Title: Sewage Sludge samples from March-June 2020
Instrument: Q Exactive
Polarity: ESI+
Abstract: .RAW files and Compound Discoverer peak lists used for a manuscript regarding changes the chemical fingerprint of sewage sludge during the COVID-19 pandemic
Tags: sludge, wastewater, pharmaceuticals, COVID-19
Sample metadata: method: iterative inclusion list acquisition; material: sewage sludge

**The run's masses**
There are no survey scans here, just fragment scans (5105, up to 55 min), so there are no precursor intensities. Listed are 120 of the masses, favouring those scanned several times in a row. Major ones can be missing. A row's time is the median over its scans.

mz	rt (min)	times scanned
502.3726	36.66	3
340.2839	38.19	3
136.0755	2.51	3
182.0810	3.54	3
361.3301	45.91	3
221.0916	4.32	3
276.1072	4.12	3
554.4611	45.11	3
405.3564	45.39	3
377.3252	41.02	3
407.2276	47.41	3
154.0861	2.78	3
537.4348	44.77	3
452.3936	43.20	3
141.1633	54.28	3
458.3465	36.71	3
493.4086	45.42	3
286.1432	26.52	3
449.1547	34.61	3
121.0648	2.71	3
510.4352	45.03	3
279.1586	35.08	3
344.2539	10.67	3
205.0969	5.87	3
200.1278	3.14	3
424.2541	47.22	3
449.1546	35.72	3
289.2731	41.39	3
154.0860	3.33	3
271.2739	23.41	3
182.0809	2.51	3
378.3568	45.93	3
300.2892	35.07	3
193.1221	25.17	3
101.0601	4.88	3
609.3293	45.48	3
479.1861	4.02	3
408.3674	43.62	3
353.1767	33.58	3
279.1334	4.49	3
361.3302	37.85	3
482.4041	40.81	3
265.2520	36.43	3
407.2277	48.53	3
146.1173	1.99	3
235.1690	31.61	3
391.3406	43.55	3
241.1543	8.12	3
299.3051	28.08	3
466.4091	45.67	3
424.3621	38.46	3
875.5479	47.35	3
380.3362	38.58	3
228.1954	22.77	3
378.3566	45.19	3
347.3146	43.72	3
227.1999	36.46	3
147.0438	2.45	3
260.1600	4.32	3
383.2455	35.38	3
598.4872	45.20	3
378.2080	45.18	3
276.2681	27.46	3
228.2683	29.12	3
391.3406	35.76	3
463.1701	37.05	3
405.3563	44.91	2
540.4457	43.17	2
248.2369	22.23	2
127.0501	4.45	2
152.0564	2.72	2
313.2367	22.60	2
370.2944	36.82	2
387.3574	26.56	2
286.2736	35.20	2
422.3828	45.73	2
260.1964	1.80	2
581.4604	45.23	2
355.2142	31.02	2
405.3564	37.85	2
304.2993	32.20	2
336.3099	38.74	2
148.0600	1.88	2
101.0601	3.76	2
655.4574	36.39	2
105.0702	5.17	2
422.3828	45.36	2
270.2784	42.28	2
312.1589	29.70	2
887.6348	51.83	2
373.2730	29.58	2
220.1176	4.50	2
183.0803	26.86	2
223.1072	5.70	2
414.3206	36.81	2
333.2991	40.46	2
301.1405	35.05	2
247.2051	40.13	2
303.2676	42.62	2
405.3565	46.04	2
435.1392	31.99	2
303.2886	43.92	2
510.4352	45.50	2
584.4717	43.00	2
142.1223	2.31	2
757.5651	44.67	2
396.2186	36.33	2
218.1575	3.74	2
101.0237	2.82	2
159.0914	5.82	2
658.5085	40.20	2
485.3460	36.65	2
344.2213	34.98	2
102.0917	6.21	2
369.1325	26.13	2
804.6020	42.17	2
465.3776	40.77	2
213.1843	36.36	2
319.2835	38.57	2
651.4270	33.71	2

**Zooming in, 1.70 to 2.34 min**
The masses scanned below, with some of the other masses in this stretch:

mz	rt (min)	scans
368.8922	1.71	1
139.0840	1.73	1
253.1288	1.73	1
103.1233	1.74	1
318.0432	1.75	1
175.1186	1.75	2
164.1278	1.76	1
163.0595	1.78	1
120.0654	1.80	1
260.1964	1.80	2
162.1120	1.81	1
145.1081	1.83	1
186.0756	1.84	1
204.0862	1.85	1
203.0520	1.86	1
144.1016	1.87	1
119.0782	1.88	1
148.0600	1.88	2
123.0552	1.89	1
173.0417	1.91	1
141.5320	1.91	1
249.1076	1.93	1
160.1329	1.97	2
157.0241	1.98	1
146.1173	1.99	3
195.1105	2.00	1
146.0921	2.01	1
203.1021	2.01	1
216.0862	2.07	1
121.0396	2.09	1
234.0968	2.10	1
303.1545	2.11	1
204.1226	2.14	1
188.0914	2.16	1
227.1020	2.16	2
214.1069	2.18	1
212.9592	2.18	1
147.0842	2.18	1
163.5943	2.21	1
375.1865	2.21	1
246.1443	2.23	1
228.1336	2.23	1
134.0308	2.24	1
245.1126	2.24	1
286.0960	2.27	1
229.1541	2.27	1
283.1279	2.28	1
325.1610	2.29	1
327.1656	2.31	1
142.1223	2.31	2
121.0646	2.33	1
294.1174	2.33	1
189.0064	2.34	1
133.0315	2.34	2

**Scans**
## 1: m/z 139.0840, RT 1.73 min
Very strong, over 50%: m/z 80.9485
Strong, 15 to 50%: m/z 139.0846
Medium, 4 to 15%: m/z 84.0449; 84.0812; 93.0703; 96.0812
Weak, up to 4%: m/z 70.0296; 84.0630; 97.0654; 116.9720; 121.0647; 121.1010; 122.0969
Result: Best ion formula, uncertain: C5H12N2NaO+. This ion alone may not settle the call. Much of the strong signal is not assigned to this ion.

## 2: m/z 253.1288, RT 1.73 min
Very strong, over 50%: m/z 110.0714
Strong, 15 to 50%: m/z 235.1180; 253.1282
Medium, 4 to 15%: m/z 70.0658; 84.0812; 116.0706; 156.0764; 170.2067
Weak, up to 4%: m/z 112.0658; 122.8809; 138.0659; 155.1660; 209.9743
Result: Tentatively Histidylproline, NC(Cc1c[nH]cn1)C(=O)N1CCCC1C(=O)O or a related isomer (C11H16N4O3, [M+H]+).
Fragment ions:
70.0658 = C4H8N+
84.0812 = C5H10N+
110.0714 = C5H8N3+
116.0706 = C5H10NO2+
156.0764 = C6H10N3O2+ (loss of C5H7NO)
253.1282 = precursor

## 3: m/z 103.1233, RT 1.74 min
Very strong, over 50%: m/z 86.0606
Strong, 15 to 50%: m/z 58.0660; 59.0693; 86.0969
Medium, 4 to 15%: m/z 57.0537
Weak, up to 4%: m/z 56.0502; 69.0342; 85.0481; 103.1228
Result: Precursor loses NH3 to 86.0969, C2H7N to 58.0660. Small ions: 86.0969 C5H12N+. Commonly read as 86.0969 (leucine or isoleucine immonium), though other structures fit.

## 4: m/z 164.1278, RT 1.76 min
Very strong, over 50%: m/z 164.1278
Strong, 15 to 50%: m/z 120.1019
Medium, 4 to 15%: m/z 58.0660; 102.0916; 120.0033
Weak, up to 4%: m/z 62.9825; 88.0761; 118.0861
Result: Likely tris(2-hydroxyethyl)-methylazanium, C[N+](CCO)(CCO)CCO (C7H18NO3, [M]+).
Chance of each structure for C7H18NO3 [M]+:
tris(2-hydroxyethyl)-methylazanium, C[N+](CCO)(CCO)CCO 0.73
not listed 0.27
Fragment ions:
58.0660 = C3H8N+
88.0761 = C4H10NO+ (loss of C3H8O2)
102.0916 = C5H12NO+ (loss of C2H6O2)
118.0861 = C5H12NO2+ (loss of C2H6O)
120.1019 = C5H14NO2+ (loss of C2H4O)
164.1278 = precursor

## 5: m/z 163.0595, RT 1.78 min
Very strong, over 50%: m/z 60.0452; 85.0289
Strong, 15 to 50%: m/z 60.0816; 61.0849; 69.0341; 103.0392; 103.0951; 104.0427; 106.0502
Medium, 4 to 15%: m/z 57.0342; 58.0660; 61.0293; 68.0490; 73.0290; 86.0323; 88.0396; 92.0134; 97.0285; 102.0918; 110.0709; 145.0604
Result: Precursor loses C2H4O2 to 103.0392. Small ions: 106.0502 C3H8NO3+, 103.0392 C4H7O3+, 97.0285 C5H5O2+, 88.0396 C3H6NO2+, 85.0289 C4H5O2+, 73.0290 C3H5O2+, 69.0341 C4H5O+. Commonly read as 85.0289 (the acylcarnitine marker), though other structures fit.

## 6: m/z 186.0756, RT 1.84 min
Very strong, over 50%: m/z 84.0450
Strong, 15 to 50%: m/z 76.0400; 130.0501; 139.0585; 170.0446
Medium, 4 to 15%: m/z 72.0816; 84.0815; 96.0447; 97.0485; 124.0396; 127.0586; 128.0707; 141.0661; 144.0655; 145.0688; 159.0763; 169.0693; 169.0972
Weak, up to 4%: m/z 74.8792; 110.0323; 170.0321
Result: Ion formula C8H12NO4+; adduct and structure open. Possibly formed in the source.
Fragment ions:
72.0816 = C4H10N+
76.0400 = C2H6NO2+
84.0450 = C4H6NO+
84.0815 = C5H10N+
96.0447 = C5H6NO+ (loss of C3H6O3)
124.0396 = C6H6NO2+ (loss of C2H6O2)
128.0707 = C6H10NO2+ (loss of C2H2O2)
130.0501 = C5H8NO3+ (loss of C3H4O)
144.0655 = C6H10NO3+ (loss of C2H2O)
170.0446 = C7H8NO4+ (loss of CH4)

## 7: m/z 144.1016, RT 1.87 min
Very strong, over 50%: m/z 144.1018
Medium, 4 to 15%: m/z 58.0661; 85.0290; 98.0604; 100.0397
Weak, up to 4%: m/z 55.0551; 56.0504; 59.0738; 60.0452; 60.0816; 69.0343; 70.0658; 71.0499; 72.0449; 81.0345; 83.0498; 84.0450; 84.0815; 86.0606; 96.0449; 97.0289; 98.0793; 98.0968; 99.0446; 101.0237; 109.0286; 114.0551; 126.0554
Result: Ion formula C7H14NO2+; adduct and structure open.
Chance of each structure for C7H14NO2 [M]+:
4-(trimethylammonio)but-2-enoate, C[N+](C)(C)CC=CC(=O)O 0.46
not listed 0.54
Fragment ions:
55.0551 = C4H7+ (loss of C3H7NO2)
56.0504 = C3H6N+ (loss of C4H8O2)
58.0661 = C3H8N+ (loss of C4H6O2)
60.0452 = C2H6NO+ (loss of C5H8O)
60.0816 = C3H10N+ (loss of C4H4O2)
69.0343 = C4H5O+ (loss of C3H9NO)
70.0658 = C4H8N+ (loss of C3H6O2)
71.0499 = C4H7O+ (loss of C3H7NO)
72.0449 = C3H6NO+ (loss of C4H8O)
81.0345 = C5H5O+
83.0498 = C5H7O+ (loss of C2H7NO)
84.0450 = C4H6NO+ (loss of C3H8O)
84.0815 = C5H10N+ (loss of C2H4O2)
85.0290 = C4H5O2+ (loss of C3H9N)
86.0606 = C4H8NO+ (loss of C3H6O)
96.0449 = C5H6NO+
98.0604 = C5H8NO+ (loss of C2H6O)
98.0968 = C6H12N+ (loss of CH2O2)
99.0446 = C5H7O2+ (loss of C2H7N)
100.0397 = C4H6NO2+ (loss of C3H8)
114.0551 = C5H8NO2+ (loss of C2H6)
144.1018 = precursor

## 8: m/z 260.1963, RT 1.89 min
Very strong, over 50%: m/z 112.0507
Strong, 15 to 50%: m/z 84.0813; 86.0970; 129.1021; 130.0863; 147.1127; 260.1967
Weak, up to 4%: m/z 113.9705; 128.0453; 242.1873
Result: C12H26N3O3+; most likely C12H25N3O3 as [M+H]+. No structure assigned.
Fragment ions:
84.0813 = C5H10N+
86.0970 = C5H12N+
112.0507 = C4H6N3O+
129.1021 = C6H13N2O+
130.0863 = C6H12NO2+
147.1127 = C6H15N2O2+
260.1967 = precursor

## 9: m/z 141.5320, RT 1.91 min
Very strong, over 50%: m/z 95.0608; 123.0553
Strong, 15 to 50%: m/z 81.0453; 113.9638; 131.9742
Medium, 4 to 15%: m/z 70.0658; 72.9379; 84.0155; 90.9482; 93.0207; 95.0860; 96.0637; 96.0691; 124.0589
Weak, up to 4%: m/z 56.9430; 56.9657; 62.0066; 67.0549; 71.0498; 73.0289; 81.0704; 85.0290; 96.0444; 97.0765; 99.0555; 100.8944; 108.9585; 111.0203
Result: No confident match or formula.

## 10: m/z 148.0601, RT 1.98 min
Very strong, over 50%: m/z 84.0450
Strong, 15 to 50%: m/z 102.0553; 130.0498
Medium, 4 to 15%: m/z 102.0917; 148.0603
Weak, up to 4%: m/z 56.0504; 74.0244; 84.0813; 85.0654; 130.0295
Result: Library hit: glutamic acid; C5H9NO4; [M+H]+; NC(CCC(=O)O)C(=O)O.
Fragment ions:
56.0504 = C3H6N+ (loss of C2H4O4)
84.0450 = C4H6NO+ (loss of CH2O2 + H2O)
102.0553 = C4H8NO2+ (loss of CH2O2)
130.0498 = C5H8NO3+ (loss of H2O)
148.0603 = precursor

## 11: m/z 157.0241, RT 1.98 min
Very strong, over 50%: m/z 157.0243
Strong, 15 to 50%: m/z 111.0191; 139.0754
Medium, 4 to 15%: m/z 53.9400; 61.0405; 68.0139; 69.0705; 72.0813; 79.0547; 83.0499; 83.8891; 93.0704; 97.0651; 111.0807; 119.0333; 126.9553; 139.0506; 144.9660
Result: Tentatively Orotic acid, O=C(O)c1cc(O)nc(O)n1 or a related isomer (C5H4N2O4, [M+H]+).

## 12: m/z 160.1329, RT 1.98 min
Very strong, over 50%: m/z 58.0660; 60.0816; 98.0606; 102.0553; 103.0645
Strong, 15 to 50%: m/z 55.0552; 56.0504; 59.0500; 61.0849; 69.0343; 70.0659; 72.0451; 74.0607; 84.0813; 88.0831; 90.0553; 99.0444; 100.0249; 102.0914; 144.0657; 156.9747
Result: Ion formula C8H18NO2+; adduct and structure open.
Fragment ions:
55.0552 = C4H7+
56.0504 = C3H6N+
58.0660 = C3H8N+
59.0500 = C3H7O+
60.0816 = C3H10N+
69.0343 = C4H5O+
70.0659 = C4H8N+ (loss of C4H10O2)
72.0451 = C3H6NO+ (loss of C5H12O)
74.0607 = C3H8NO+ (loss of C5H10O)
84.0813 = C5H10N+ (loss of C3H8O2)
90.0553 = C3H8NO2+ (loss of C5H10)
98.0606 = C5H8NO+
102.0553 = C4H8NO2+ (loss of C4H10)
102.0914 = C5H12NO+ (loss of C3H6O)

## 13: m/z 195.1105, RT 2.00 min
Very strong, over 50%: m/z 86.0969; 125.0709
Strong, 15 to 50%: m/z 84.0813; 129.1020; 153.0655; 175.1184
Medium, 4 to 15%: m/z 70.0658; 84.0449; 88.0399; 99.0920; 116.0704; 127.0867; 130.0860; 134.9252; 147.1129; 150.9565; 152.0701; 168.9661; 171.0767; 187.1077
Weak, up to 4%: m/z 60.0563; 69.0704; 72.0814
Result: Precursor loses C3H6 to 153.0655. Small ions: 147.1129 C6H15N2O2+, 127.0867 C6H11N2O+, 125.0709 C6H9N2O+, 116.0704 C5H10NO2+, 99.0920 C5H11N2+, 86.0969 C5H12N+, 84.0813 C5H10N+, 84.0449 C4H6NO+. Commonly read as 86.0969 (leucine or isoleucine immonium), 84.0813 (lysine or pipecolate immonium), though other structures fit.

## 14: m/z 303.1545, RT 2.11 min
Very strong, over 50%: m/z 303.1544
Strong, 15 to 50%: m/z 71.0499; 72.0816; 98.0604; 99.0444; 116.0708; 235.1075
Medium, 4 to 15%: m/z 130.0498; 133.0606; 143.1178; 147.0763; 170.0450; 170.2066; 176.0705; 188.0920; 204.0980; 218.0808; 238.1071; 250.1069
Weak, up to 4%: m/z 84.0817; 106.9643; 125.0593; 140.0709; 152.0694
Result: Ion formula C13H23N2O6+; adduct and structure open.
Chance of each structure for C13H22N2O6 [M+H]+:
Mycosporine glutaminol, COC1=C(NC(CO)CCC(N)=O)CC(O)(CO)CC1=O 0.18
not listed 0.82
Fragment ions:
71.0499 = C4H7O+
72.0816 = C4H10N+
84.0817 = C5H10N+
98.0604 = C5H8NO+
99.0444 = C5H7O2+
116.0708 = C5H10NO2+
125.0593 = C7H9O2+
130.0498 = C5H8NO3+
133.0606 = C4H9N2O3+
140.0709 = C7H10NO2+
143.1178 = C7H15N2O+
147.0763 = C5H11N2O3+
170.0450 = C7H8NO4+
176.0705 = C10H10NO2+
188.0920 = C8H14NO4+
218.0808 = C12H12NO3+
235.1075 = C12H15N2O3+
238.1071 = C12H16NO4+
303.1544 = precursor

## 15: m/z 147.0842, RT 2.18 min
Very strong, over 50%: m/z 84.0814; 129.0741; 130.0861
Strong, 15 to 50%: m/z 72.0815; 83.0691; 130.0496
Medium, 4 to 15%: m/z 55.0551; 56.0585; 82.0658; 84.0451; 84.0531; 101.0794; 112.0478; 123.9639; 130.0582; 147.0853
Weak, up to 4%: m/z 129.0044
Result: Ion formula C6H12NO3+; adduct and structure open. The selected precursor is its M+1 isotope peak.

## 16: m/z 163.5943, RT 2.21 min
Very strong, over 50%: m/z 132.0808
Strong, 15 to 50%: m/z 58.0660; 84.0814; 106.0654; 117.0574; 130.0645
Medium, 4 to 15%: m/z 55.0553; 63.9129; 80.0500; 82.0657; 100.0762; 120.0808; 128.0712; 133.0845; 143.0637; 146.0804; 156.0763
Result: No annotation.

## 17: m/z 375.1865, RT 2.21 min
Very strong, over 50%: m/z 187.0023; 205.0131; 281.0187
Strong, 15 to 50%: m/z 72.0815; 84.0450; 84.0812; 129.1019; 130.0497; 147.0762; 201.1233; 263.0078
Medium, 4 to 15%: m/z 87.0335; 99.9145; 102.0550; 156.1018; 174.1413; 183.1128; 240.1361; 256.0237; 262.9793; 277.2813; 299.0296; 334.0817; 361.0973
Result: C15H27N4O7+; most likely C15H26N4O7 as [M+H]+. No structure assigned. A better scan would help confirm this.
Fragment ions:
72.0815 = C4H10N+
84.0450 = C4H6NO+
84.0812 = C5H10N+
102.0550 = C4H8NO2+
129.1019 = C6H13N2O+
130.0497 = C5H8NO3+
147.0762 = C5H11N2O3+
156.1018 = C8H14NO2+
183.1128 = C9H15N2O2+
201.1233 = C9H17N2O3+

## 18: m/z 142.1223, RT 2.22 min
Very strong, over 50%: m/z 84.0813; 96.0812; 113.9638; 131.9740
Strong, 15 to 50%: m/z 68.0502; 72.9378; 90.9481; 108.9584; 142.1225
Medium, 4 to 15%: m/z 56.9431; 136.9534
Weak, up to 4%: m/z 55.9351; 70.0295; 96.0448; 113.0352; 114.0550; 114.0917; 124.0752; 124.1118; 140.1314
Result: Ion formula C8H16NO+; adduct and structure open. This ion alone may not settle the call.

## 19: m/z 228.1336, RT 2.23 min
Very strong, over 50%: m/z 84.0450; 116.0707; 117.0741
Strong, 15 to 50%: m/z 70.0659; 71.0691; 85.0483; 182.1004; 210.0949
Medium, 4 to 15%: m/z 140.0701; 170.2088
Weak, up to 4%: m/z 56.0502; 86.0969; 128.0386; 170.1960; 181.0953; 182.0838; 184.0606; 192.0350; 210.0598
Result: Ion formula C10H18N3O3+; adduct and structure open. This ion alone may not settle the call.
Fragment ions:
70.0659 = C4H8N+
84.0450 = C4H6NO+
116.0707 = C5H10NO2+
140.0701 = C7H10NO2+ (loss of C3H8N2O)

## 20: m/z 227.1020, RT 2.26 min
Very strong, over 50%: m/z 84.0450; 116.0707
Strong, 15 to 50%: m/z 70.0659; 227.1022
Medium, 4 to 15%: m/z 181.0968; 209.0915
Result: [M+H]+, C10H14N2O4, O=C1CCC(C(=O)N2CCCC2C(=O)O)N1, PyroGlu-Pro [level 2].
Fragment ions:
70.0659 = C4H8N+ pyrrolinium (proline/pyrrolidine immonium)
84.0450 = C4H6NO+ (*C1CCC(=O)N1)
116.0707 = C5H10NO2+
181.0968 = C9H13N2O2+ (loss of CH2O2)
227.1022 = precursor

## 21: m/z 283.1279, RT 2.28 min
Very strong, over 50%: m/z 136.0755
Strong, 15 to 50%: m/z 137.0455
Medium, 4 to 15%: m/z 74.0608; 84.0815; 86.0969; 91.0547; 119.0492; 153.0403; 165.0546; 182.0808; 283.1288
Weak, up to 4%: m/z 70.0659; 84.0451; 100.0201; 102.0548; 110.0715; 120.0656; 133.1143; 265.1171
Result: C13H19N2O5+; most likely C13H18N2O5 as [M+H]+. No structure assigned.
Chance of each structure for C13H18N2O5 [M+H]+:
tyrosylthreonine, CC(O)C(NC(=O)C(N)Cc1ccc(O)cc1)C(=O)O 0.48
not listed 0.52
Fragment ions:
74.0608 = C3H8NO+
84.0815 = C5H10N+
86.0969 = C5H12N+
91.0547 = C7H7+
119.0492 = C8H7O+
136.0755 = C8H10NO+
137.0455 = C4H9O5+
165.0546 = C9H9O3+
182.0808 = C9H12NO3+
283.1288 = precursor

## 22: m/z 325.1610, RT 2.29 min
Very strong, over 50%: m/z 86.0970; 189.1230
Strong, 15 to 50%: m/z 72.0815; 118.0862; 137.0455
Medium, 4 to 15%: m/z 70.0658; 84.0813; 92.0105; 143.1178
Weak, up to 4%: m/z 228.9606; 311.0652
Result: Small ions: 143.1178 C7H15N2O+, 118.0862 C5H12NO2+, 86.0970 C5H12N+, 84.0813 C5H10N+, 70.0658 C4H8N+. Commonly read as 86.0970 (leucine or isoleucine immonium), though other structures fit. Tentative formulas, best first: C13H21N6O4+ 0.28.

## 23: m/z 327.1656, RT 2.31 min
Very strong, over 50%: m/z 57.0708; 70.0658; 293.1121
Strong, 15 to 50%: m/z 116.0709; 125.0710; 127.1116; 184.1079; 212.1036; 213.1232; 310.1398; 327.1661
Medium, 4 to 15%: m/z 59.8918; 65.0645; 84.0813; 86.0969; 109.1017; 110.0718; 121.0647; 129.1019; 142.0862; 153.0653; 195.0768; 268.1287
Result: C14H23N4O5+; most likely C14H22N4O5 as [M+H]+. No structure assigned.
Chance of each structure for C14H22N4O5 [M+H]+:
Asn-Pro-Pro, NC(=O)CC(N)C(=O)N1CCCC1C(=O)N1CCCC1C(=O)O 0.28
Pro-Asn-Pro, NC(=O)CC(NC(=O)C1CCCN1)C(=O)N1CCCC1C(=O)O 0.08
not listed 0.64
Fragment ions:
57.0708 = C4H9+
70.0658 = C4H8N+
84.0813 = C5H10N+
86.0969 = C5H12N+
109.1017 = C8H13+
110.0718 = C5H8N3+
116.0709 = C5H10NO2+
121.0647 = C8H9O+
125.0710 = C6H9N2O+
127.1116 = C8H15O+
129.1019 = C6H13N2O+
142.0862 = C7H12NO2+
153.0653 = C7H9N2O2+
184.1079 = C8H14N3O2+
195.0768 = C9H11N2O3+
212.1036 = C9H14N3O3+
213.1232 = C10H17N2O3+
310.1398 = C14H20N3O5+ (loss of NH3)
327.1661 = precursor

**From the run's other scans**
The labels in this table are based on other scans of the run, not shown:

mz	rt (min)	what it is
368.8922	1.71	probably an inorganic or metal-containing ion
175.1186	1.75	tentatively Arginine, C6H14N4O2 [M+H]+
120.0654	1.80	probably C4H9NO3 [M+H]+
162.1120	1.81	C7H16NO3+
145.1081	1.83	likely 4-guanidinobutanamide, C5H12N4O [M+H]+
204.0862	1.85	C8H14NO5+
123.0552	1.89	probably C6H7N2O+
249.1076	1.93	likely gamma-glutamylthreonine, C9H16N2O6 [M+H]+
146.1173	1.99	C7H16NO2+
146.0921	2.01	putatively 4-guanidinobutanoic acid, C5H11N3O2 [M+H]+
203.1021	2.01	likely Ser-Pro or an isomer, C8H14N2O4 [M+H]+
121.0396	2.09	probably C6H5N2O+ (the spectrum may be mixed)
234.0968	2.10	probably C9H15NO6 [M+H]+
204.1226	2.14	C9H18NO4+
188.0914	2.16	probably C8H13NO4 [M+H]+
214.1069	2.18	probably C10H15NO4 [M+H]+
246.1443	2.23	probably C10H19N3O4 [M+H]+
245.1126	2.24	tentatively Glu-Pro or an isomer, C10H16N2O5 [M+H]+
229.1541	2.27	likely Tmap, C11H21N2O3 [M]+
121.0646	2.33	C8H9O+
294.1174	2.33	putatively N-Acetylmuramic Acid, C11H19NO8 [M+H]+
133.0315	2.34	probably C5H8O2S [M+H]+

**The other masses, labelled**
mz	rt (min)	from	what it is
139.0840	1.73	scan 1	tentatively C5H12N2NaO+ (the spectrum may be mixed)
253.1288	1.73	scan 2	tentatively Histidylproline or an isomer, C11H16N4O3 [M+H]+
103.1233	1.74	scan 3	no label
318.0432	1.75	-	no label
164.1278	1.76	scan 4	likely tris(2-hydroxyethyl)-methylazanium, C7H18NO3 [M]+, usually a lab contaminant
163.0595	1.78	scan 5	no label
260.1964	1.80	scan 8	probably C12H25N3O3 [M+H]+
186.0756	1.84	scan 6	C8H12NO4+
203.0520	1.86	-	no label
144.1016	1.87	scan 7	C7H14NO2+
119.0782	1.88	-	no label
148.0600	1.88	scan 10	putatively glutamic acid, C5H9NO4 [M+H]+
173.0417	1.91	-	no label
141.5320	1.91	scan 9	no label
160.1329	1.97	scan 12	C8H18NO2+
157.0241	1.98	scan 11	tentatively Orotic acid or an isomer, C5H4N2O4 [M+H]+
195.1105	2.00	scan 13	no label
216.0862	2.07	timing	probably [M+H-H2O]+ of the molecule that gives 234.0968 (C9H15NO6)
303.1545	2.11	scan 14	C13H23N2O6+
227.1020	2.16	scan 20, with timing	putatively PyroGlu-Pro, C10H14N2O4 [M+H]+, though it may just be [M+H-H2O]+ of the molecule that gives 245.1126 (tentatively Glu-Pro or an isomer)
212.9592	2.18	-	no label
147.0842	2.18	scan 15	perhaps an isotope peak of C6H12NO3+
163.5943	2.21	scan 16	no label
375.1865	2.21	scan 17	probably C15H26N4O7 [M+H]+
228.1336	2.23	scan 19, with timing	probably [M+H-H2O]+ of the molecule that gives 246.1443 (C10H19N3O4)
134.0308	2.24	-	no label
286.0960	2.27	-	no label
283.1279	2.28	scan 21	probably C13H18N2O5 [M+H]+
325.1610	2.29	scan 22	no label
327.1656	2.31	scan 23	probably C14H22N4O5 [M+H]+
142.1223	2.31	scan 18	probably C8H16NO+
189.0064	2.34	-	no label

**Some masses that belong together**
- At 2.10 min, 2 masses probably come from one molecule, C9H15NO6: 234.0968 [M+H]+ and 216.0862 [M+H-H2O]+.
- At 2.23 min, 2 masses probably come from one molecule, C10H19N3O4: 246.1443 [M+H]+ and 228.1336 [M+H-H2O]+.